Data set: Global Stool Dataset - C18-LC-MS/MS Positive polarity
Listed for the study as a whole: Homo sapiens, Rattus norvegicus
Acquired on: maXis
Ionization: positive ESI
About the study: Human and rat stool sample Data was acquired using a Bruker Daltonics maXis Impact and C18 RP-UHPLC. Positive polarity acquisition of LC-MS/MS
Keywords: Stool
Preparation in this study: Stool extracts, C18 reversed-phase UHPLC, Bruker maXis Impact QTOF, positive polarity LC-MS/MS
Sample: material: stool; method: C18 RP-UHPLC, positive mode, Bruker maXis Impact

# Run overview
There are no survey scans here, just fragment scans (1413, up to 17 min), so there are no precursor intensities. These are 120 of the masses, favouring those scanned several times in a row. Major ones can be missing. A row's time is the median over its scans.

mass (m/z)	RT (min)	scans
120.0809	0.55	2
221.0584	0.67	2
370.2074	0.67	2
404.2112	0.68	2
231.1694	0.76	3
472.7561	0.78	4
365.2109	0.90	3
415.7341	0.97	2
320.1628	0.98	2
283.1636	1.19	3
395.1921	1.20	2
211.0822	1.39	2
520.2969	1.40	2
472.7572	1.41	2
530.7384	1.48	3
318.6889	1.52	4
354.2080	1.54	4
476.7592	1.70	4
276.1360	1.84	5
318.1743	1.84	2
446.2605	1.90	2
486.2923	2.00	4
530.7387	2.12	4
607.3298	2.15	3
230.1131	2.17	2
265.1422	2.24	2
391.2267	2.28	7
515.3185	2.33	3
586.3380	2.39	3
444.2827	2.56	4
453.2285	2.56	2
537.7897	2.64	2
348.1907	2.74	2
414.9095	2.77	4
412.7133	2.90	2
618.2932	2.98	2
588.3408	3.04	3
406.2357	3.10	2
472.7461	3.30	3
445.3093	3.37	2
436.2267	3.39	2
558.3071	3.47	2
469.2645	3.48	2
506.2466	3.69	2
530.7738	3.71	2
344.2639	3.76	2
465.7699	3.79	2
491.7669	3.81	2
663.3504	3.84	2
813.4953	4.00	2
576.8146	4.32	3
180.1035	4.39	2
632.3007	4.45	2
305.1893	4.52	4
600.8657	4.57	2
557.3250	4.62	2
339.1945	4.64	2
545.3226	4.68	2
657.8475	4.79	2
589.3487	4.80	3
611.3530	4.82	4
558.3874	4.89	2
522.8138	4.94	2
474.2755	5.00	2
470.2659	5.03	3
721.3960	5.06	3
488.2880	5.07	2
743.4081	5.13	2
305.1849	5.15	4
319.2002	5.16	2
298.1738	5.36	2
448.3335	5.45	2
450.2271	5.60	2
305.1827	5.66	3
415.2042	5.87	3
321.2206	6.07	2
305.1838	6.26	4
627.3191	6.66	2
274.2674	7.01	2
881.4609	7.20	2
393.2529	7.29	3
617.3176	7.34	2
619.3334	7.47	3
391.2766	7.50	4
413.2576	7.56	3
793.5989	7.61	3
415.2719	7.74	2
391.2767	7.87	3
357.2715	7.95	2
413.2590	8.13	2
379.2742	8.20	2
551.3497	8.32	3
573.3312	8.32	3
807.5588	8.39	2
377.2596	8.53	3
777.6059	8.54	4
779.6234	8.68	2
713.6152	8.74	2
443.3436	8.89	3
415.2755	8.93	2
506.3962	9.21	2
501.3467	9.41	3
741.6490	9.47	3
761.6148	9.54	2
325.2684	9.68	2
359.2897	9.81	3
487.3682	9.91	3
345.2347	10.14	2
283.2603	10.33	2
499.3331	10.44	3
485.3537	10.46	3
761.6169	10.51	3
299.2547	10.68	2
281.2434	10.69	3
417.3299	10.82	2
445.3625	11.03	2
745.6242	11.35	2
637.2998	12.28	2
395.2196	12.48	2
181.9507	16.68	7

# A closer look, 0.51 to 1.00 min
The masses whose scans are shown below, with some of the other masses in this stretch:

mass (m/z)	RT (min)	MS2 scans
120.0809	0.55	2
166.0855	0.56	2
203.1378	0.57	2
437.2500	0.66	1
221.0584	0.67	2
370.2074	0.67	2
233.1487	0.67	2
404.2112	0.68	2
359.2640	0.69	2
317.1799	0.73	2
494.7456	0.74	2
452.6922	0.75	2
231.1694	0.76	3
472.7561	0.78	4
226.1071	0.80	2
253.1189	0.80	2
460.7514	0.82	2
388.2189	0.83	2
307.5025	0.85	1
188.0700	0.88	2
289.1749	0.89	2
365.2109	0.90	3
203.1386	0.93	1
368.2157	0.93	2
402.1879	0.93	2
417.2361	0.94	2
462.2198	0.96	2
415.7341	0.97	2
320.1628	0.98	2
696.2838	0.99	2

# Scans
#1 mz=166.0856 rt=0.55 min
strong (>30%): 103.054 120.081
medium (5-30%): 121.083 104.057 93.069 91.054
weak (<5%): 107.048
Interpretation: C9H11NO2, seen as [M+H]+; assigned to Phenylalanine, NC(Cc1ccccc1)C(=O)O. Likely class: Carboxylic acids and derivatives.
Fragment ions:
  120.081: C8H10N+ phenylalanine immonium
  103.054: C8H7+ (loss of CH5NO2)
  93.069: C7H9+ (piece *Cc1ccccc1)
  91.054: C7H7+ benzyl/tropylium
Chance of each structure for C9H11NO2 [M+H]+:
  Phenylalanine, NC(Cc1ccccc1)C(=O)O (93%)
  none of these (7%)

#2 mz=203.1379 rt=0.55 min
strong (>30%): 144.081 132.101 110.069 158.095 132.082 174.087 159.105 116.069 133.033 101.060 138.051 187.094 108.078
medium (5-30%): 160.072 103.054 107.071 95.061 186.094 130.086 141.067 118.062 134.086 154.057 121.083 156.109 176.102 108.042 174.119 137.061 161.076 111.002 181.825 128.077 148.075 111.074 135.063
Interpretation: Tentative composition C9H19N2O3+. This scan alone may not settle the call. Much of the strong signal is not assigned to this ion.

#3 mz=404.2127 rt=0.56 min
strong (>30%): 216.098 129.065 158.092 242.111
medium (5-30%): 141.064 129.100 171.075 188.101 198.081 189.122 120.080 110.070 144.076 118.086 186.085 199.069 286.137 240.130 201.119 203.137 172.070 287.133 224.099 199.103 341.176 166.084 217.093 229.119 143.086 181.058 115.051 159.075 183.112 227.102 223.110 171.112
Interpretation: Small ions: 172.070 C6H10N3O3+, 143.086 C11H11+, 118.086 C5H12NO2+.

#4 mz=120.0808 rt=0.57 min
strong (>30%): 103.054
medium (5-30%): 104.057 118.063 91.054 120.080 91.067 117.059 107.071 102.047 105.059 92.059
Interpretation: Ion formula C8H10N+; adduct and structure open. This scan alone may not settle the call.
Fragment ions:
  120.080: C8H10N+ precursor
  103.054: C8H7+ (loss of NH3)
  91.054: C7H7+ (loss of CH3N)

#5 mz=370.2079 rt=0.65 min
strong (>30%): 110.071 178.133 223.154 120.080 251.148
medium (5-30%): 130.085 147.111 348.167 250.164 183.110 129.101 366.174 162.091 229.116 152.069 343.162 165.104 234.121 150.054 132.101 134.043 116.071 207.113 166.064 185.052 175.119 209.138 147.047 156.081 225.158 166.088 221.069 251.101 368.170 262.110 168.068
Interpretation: Small ions: 156.081 C11H10N+, 147.111 C6H15N2O2+, 120.080 C8H10N+, 116.071 C5H10NO2+.

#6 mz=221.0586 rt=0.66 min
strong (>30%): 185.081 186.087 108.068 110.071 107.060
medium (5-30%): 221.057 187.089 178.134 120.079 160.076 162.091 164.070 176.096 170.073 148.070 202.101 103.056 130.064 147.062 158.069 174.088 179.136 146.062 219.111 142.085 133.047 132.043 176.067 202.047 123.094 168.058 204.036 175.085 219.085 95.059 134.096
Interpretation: C10H10ClN4+; most likely C10H9ClN4 as [M+H]+. No structure assigned.

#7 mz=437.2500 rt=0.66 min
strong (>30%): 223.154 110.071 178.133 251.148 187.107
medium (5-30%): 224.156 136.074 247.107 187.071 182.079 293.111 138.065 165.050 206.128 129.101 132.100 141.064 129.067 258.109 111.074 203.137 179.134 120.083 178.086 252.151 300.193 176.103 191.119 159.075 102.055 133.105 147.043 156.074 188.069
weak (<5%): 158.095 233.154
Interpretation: C20H33N6O5+; most likely C20H32N6O5 as [M+H]+. No structure assigned. Likely class: Polypeptides.
Fragment ions:
  258.109: C10H16N3O5+ (loss of C10H17N3)
  251.148: C12H19N4O2+ (loss of C8H14N2O3)
  247.107: C13H15N2O3+ (loss of C7H18N4O2)
  233.154: C15H21O2+
  206.128: C11H16N3O+
  188.069: C11H10NO2+
  187.107: C8H15N2O3+
  178.133: C10H16N3+
  178.086: C10H12NO2+
  176.103: C6H14N3O3+
  165.050: C4H9N2O5+
  159.075: C6H11N2O3+
  158.095: C11H12N+
  138.065: C6H8N3O+
  129.101: C6H13N2O+
  110.071: C5H8N3+
  102.055: C4H8NO2+
Chance of each structure for C20H32N6O5 [M+H]+:
  CCC(C)C(NC(=O)C(N)Cc1cnc[nH]1)C(=O)N1CCCC1C(=O)NC(C)C(=O)O (in silico) (9%)
  CC(C)CC(NC(=O)C(N)Cc1cnc[nH]1)C(=O)N1CCCC1C(=O)NC(C)C(=O)O (in silico) (4%)
  none of these (87%)

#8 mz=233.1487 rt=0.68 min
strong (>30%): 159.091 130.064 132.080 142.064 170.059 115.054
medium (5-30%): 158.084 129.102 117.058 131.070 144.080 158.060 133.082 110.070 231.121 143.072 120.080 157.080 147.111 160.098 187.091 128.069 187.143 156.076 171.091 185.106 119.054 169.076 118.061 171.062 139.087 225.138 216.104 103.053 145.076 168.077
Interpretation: Tentative composition C10H21N2O4+. This scan alone may not settle the call.

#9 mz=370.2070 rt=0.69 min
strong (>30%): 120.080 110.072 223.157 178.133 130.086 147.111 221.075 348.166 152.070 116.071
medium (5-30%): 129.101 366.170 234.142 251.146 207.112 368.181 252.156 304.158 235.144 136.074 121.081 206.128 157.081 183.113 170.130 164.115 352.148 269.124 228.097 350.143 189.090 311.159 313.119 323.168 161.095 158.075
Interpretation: Small ions: 120.080 C8H10N+, 116.071 C5H10NO2+.

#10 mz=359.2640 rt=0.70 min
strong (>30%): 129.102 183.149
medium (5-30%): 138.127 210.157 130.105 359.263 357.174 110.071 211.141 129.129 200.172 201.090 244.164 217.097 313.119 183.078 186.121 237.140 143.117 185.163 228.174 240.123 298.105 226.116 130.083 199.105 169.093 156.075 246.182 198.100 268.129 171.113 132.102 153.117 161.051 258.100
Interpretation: Tentative composition C17H35N4O4+. This scan alone may not settle the call.
Fragment ions:
  359.263: C17H35N4O4+ precursor
  244.164: C11H22N3O3+ (loss of C6H13NO)
  228.174: C16H22N+
  211.141: C6H19N4O4+ (loss of C11H16)
  185.163: C10H21N2O+ (loss of C7H14N2O3)
  183.149: C10H19N2O+ (loss of C7H16N2O3)
  171.113: C8H15N2O2+ (loss of C9H20N2O2)
  143.117: C7H15N2O+
  138.127: C9H16N+
  132.102: C6H14NO2+
  129.102: C6H13N2O+
  110.071: C5H8N3+
Chance of each structure for C17H34N4O4 [M+H]+:
  Lys-Val-Leu, CC(C)CC(NC(=O)C(NC(=O)C(N)CCCCN)C(C)C)C(=O)O (19%)
  Val-Lys-Leu, CC(C)CC(NC(=O)C(CCCCN)NC(=O)C(N)C(C)C)C(=O)O (8%)
  Lys-Val-Ile, CCC(C)C(NC(=O)C(NC(=O)C(N)CCCCN)C(C)C)C(=O)O (7%)
  Val-Lys-Ile, CCC(C)C(NC(=O)C(CCCCN)NC(=O)C(N)C(C)C)C(=O)O (3%)
  none of these (63%)

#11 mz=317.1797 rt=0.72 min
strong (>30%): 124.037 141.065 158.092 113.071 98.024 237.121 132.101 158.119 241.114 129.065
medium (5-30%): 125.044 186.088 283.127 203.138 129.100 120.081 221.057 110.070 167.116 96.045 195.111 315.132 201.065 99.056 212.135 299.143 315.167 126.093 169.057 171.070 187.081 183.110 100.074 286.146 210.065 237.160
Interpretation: Small ions: 120.081 C8H10N+, 113.071 C5H9N2O+, 99.056 C4H7N2O+, 98.024 C4H4NO2+.

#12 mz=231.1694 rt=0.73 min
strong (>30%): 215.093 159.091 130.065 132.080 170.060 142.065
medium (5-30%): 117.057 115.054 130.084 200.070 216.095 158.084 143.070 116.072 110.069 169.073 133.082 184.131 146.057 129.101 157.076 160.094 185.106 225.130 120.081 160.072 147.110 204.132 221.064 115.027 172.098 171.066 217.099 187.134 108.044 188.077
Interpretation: Tentative composition C11H23N2O3+. This scan alone may not settle the call. Much of the strong signal is not assigned to this ion.

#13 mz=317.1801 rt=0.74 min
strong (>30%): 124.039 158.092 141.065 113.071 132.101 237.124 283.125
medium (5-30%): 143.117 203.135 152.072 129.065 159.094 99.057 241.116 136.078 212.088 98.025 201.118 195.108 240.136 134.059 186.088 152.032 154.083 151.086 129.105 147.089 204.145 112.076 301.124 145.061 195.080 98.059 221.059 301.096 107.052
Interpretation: Small ions: 113.071 C5H9N2O+.

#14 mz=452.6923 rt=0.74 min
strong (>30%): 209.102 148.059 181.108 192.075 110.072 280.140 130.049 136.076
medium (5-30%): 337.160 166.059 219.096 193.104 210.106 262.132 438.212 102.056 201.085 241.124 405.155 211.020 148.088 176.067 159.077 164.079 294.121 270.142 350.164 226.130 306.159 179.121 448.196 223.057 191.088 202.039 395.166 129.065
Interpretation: Small ions: 136.076 C8H10NO+.

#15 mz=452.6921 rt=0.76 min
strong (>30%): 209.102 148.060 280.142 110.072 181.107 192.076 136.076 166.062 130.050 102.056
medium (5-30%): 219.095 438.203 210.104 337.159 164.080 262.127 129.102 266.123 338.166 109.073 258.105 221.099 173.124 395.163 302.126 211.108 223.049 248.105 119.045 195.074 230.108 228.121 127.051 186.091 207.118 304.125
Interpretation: Small ions: 136.076 C8H10NO+, 130.050 C5H8NO3+, 102.056 C4H8NO2+.

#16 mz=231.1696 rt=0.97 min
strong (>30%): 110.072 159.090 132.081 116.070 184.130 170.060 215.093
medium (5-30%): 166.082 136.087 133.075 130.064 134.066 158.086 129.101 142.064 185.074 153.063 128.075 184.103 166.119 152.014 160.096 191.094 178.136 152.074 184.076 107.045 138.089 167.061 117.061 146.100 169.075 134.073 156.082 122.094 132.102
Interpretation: Tentative composition C11H23N2O3+. This scan alone may not settle the call. Much of the strong signal is not assigned to this ion.

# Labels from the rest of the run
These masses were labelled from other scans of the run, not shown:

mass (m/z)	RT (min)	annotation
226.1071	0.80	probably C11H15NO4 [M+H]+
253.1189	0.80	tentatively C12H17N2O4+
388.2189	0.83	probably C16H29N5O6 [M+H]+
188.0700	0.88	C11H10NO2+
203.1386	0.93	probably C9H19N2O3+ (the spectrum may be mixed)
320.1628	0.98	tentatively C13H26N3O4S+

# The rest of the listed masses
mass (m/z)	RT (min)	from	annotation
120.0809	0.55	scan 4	probably C8H10N+
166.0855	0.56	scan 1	Phenylalanine, C9H11NO2 [M+H]+
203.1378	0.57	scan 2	tentatively C9H19N2O3+ (the spectrum may be mixed)
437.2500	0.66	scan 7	probably C20H32N6O5 [M+H]+
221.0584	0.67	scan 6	probably C10H9ClN4 [M+H]+
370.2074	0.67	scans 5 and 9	unknown
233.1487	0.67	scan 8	tentatively C10H21N2O4+
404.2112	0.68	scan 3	unknown
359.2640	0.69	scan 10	tentatively C17H35N4O4+
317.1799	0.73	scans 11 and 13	unknown
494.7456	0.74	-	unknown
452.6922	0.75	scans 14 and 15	unknown
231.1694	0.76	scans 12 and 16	tentatively C11H23N2O3+ (the spectrum may be mixed)
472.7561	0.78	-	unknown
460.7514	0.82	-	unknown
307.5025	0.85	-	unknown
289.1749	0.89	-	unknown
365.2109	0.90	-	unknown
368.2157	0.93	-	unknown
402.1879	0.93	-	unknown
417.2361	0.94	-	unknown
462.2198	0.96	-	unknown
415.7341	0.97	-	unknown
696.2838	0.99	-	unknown